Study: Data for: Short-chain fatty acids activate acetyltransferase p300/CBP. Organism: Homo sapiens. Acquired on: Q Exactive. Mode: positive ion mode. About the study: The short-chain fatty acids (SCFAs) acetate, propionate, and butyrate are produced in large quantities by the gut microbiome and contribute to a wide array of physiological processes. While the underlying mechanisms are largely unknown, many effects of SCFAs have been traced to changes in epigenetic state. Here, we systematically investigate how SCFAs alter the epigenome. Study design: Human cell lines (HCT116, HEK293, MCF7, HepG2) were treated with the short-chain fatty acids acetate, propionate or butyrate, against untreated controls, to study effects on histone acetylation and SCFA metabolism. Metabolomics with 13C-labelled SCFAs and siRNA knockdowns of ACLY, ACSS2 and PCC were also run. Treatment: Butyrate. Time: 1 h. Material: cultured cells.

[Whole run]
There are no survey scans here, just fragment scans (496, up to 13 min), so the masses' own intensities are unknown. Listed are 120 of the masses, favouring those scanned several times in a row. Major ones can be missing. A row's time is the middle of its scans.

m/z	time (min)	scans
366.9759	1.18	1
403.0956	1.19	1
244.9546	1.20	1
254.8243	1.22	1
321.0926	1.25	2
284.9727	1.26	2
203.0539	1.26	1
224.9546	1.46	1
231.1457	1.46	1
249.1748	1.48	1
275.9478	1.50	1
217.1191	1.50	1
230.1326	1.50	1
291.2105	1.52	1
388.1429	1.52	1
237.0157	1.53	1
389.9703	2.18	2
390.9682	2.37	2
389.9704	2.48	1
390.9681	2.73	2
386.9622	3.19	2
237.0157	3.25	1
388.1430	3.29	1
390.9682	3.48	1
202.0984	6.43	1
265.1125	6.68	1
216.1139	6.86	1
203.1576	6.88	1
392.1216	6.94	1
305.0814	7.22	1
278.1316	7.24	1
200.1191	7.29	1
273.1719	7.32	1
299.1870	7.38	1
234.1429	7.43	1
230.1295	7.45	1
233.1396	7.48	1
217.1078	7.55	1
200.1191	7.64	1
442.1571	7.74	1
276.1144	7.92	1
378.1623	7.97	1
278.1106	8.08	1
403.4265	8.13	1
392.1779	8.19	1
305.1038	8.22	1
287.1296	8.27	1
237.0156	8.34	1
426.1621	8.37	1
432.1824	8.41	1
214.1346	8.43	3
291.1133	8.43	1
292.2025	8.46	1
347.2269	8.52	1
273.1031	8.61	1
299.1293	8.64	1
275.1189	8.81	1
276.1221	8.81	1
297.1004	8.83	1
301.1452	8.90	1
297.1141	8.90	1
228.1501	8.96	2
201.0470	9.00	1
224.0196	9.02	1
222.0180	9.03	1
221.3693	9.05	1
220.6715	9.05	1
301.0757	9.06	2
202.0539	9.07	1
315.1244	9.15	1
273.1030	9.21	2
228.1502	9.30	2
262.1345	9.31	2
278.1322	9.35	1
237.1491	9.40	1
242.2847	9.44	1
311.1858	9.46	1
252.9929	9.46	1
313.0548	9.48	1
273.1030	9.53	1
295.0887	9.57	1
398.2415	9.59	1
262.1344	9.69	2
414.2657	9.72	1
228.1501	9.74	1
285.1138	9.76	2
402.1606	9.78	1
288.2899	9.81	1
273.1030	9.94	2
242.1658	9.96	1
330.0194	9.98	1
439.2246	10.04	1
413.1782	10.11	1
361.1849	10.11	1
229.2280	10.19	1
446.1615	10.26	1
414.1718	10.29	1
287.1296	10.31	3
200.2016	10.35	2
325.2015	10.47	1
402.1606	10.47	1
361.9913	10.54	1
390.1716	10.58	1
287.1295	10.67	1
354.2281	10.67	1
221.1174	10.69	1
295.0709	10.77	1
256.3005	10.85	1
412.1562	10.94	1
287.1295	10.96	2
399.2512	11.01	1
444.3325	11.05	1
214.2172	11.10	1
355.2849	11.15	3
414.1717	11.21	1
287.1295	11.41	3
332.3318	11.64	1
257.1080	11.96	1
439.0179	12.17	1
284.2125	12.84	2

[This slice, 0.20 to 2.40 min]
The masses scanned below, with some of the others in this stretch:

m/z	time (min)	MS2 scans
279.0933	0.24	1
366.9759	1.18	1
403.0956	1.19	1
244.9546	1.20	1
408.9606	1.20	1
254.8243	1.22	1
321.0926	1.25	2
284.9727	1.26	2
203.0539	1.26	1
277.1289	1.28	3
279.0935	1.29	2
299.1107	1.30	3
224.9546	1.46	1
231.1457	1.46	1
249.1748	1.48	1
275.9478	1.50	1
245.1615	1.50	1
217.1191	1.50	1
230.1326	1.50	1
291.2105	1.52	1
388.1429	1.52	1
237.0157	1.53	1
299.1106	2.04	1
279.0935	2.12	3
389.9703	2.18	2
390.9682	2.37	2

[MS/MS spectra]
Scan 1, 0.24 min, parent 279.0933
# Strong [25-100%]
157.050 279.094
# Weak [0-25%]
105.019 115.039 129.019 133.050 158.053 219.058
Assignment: Ion formula probably C18H16OP+.

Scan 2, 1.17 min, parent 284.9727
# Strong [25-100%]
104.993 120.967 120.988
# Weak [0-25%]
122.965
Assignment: Likely inorganic or metal-containing ion.

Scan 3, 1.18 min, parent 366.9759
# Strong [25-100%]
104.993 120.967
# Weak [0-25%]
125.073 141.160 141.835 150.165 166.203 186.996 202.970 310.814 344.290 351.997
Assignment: Reads as salt cluster ion (C6H12O10PNa4+).

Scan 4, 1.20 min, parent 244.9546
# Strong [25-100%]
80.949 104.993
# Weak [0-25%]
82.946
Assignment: Likely inorganic or metal-containing ion.

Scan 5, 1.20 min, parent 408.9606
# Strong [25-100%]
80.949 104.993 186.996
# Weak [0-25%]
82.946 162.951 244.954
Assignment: Reads as salt cluster ion (C8H12O8ClNa6+).

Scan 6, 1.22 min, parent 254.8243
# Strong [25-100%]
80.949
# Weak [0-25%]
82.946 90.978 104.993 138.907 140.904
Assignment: Likely inorganic or metal-containing ion.

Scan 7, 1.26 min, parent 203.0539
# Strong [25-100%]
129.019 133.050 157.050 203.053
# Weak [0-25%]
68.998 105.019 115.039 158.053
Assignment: Small ions: 133.050 C5H9O4+, 129.019 C5H5O4+, 115.039 C5H7O3+, 105.019 C3H5O4+.

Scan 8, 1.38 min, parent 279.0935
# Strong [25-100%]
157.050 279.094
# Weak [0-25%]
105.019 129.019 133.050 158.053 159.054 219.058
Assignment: Ion formula probably C18H16OP+.

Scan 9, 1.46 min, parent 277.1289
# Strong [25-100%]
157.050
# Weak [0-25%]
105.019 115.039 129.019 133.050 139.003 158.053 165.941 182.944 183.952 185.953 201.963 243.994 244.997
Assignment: Likely Triethyl citrate, CCOC(=O)CC(O)(CC(=O)OCC)C(=O)OCC or a close isomer (C12H20O7, [M+H]+).
Ranked candidates for C12H20O7 [M+H]+:
- 37% Triethyl citrate, CCOC(=O)CC(O)(CC(=O)OCC)C(=O)OCC
- 63% not listed
Peak formulas, by exact mass:
- 133.050: C5H9O4+
- 129.019: C5H5O4+
- 115.039: C5H7O3+
- 105.019: C3H5O4+

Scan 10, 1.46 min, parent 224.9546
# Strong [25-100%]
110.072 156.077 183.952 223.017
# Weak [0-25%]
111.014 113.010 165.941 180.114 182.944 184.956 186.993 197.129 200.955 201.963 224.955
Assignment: Unknown.

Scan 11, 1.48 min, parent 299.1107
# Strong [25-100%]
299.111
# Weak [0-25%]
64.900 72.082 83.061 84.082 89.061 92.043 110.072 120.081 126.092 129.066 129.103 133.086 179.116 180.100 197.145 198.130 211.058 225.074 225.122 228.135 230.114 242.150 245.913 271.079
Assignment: Losses from the precursor: C2H4 to 271.079. Small ions: 133.086 C6H13O3+, 129.103 C6H13N2O+, 129.066 C5H9N2O2+, 126.092 C7H12NO+, 120.081 C8H10N+, 110.072 C5H8N3+. Often a marker: 120.081 (phenylalanine immonium); isomers are possible. Formula candidates: C10H15N6O5+, score 0.27.

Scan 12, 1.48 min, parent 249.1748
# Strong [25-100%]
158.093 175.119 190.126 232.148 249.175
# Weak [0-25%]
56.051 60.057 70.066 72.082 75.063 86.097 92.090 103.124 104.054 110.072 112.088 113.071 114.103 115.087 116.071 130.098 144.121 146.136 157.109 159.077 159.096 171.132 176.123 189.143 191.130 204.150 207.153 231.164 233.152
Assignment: Losses from the precursor: NH3 to 232.148. Small ions: 130.098 C5H12N3O+, 115.087 C5H11N2O+, 114.103 C5H12N3+.

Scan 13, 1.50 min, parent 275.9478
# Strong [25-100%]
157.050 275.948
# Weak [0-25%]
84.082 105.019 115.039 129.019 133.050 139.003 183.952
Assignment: No confident match or formula.

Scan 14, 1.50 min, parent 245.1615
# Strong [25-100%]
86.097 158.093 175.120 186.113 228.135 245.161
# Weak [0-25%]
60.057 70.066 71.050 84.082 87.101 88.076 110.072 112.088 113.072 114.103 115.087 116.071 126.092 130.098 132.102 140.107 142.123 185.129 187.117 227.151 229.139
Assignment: Tentatively C4:0 N-Acyl Arginine, CCCC(=O)NC(CCCNC(=N)N)C(=O)O or a related isomer (C10H20N4O3, [M+H]+). This structure is predicted, not taken from a compound database.
Peak formulas, by exact mass:
- 245.161: C10H21N4O3+ precursor
- 228.135: C10H18N3O3+
- 186.113: C9H16NO3+
- 185.129: C9H17N2O2+
- 175.120: C6H15N4O2+
- 158.093: C6H12N3O2+
- 140.107: C8H14NO+
- 126.092: C7H12NO+
- 116.071: C5H10NO2+
- 115.087: C5H11N2O+
- 113.072: C5H9N2O+
- 112.088: C5H10N3+
- 110.072: C5H8N3+
- 86.097: C5H12N+
- 84.082: C5H10N+
- 70.066: C4H8N+

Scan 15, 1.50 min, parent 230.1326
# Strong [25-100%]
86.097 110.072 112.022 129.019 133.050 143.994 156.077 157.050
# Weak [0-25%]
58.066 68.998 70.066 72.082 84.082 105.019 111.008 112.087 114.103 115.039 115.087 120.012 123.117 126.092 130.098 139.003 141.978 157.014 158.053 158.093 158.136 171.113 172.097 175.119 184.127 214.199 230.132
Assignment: Small ions: 126.092 C7H12NO+, 123.117 C9H15+, 115.087 C5H11N2O+, 114.103 C5H12N3+, 112.087 C5H10N3+, 110.072 C5H8N3+. Often a marker: 110.072 (histidine immonium); isomers are possible.

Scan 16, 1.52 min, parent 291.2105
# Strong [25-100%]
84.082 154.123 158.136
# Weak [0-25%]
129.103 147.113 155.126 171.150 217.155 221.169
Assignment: Small ions: 129.103 C6H13N2O+.

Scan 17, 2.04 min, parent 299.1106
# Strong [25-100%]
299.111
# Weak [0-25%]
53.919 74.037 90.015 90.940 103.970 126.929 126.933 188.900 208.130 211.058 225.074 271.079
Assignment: Ion formula C12H20NaO7+; adduct and structure open. This scan alone may not settle the call.

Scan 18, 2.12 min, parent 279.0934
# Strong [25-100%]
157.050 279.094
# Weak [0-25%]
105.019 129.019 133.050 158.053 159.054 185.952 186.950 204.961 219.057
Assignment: Ion formula probably C18H16OP+.

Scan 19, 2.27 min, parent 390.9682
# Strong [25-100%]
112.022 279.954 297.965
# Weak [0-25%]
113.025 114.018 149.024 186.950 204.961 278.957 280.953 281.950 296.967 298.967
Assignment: Likely inorganic or metal-containing ion.

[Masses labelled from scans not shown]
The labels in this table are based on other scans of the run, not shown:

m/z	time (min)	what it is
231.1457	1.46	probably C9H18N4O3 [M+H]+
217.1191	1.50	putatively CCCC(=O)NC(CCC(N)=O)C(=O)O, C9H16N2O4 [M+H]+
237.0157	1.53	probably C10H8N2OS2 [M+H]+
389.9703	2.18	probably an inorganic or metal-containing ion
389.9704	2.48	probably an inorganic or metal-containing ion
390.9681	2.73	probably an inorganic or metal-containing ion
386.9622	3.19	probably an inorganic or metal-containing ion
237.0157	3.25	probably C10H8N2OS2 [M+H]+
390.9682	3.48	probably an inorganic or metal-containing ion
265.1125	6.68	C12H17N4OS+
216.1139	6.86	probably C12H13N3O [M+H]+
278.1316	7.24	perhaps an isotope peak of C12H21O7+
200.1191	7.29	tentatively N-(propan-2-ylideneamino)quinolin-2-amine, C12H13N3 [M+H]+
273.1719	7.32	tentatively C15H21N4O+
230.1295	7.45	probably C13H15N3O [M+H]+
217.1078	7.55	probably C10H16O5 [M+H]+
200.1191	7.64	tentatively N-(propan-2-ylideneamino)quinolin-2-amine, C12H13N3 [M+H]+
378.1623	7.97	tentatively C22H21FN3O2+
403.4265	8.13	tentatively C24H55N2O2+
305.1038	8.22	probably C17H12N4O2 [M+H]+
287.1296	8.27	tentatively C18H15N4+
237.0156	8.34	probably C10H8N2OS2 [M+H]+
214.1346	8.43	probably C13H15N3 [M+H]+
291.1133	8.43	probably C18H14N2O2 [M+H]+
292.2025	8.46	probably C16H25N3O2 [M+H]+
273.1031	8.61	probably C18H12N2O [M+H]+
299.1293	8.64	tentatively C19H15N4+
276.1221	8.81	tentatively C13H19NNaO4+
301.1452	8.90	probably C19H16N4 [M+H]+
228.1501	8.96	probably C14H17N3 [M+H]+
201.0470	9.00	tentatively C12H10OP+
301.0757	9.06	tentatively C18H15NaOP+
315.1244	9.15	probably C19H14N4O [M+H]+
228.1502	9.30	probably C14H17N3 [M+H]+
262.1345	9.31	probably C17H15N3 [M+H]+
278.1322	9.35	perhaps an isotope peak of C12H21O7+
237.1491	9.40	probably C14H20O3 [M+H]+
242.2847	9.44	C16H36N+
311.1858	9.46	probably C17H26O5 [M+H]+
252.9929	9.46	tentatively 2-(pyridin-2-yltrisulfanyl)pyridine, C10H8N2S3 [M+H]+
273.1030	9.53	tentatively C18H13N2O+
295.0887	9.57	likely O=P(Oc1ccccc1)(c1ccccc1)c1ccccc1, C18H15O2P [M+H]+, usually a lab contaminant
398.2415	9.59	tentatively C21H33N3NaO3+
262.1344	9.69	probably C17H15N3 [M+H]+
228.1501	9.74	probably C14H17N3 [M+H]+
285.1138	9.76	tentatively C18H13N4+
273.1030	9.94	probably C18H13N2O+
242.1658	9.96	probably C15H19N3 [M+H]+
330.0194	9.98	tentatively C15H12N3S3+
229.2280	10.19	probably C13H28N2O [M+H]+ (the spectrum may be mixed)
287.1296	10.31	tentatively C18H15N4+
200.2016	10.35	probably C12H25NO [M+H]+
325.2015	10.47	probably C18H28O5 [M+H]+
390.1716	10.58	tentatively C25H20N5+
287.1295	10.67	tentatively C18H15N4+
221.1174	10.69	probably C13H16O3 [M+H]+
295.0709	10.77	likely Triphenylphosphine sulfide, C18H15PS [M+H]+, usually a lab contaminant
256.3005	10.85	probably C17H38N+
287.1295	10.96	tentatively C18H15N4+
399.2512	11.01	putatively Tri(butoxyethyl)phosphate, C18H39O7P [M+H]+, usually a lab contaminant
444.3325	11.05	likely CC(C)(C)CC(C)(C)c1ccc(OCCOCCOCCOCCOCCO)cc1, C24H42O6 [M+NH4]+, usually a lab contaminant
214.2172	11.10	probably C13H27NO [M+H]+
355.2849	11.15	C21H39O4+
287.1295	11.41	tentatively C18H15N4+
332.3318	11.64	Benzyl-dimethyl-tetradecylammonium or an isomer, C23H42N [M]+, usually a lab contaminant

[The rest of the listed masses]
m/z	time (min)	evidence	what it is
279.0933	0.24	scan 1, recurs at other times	tentatively C18H16OP+ (perhaps background, or a peak's tail)
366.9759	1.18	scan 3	probably a salt cluster ion
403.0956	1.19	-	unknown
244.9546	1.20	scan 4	probably an inorganic or metal-containing ion
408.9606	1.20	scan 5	probably a salt cluster ion
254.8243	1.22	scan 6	probably an inorganic or metal-containing ion
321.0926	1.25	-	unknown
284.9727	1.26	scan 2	probably an inorganic or metal-containing ion
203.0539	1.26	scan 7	unknown
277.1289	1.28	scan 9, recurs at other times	likely Triethyl citrate or an isomer, C12H20O7 [M+H]+, usually a lab contaminant (perhaps background, or a peak's tail)
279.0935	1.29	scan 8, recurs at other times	tentatively C18H16OP+ (perhaps background, or a peak's tail)
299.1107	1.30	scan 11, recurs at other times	unknown (perhaps background, or a peak's tail)
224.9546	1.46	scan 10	unknown
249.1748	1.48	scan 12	unknown
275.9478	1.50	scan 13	unknown
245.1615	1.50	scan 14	tentatively C4:0 N-Acyl Arginine or an isomer, C10H20N4O3 [M+H]+
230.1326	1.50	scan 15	unknown
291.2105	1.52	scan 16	unknown
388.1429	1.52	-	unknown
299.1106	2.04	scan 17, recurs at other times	probably C12H20NaO7+ (perhaps background, or a peak's tail)
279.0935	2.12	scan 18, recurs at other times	tentatively C18H16OP+ (perhaps background, or a peak's tail)
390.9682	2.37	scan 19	probably an inorganic or metal-containing ion
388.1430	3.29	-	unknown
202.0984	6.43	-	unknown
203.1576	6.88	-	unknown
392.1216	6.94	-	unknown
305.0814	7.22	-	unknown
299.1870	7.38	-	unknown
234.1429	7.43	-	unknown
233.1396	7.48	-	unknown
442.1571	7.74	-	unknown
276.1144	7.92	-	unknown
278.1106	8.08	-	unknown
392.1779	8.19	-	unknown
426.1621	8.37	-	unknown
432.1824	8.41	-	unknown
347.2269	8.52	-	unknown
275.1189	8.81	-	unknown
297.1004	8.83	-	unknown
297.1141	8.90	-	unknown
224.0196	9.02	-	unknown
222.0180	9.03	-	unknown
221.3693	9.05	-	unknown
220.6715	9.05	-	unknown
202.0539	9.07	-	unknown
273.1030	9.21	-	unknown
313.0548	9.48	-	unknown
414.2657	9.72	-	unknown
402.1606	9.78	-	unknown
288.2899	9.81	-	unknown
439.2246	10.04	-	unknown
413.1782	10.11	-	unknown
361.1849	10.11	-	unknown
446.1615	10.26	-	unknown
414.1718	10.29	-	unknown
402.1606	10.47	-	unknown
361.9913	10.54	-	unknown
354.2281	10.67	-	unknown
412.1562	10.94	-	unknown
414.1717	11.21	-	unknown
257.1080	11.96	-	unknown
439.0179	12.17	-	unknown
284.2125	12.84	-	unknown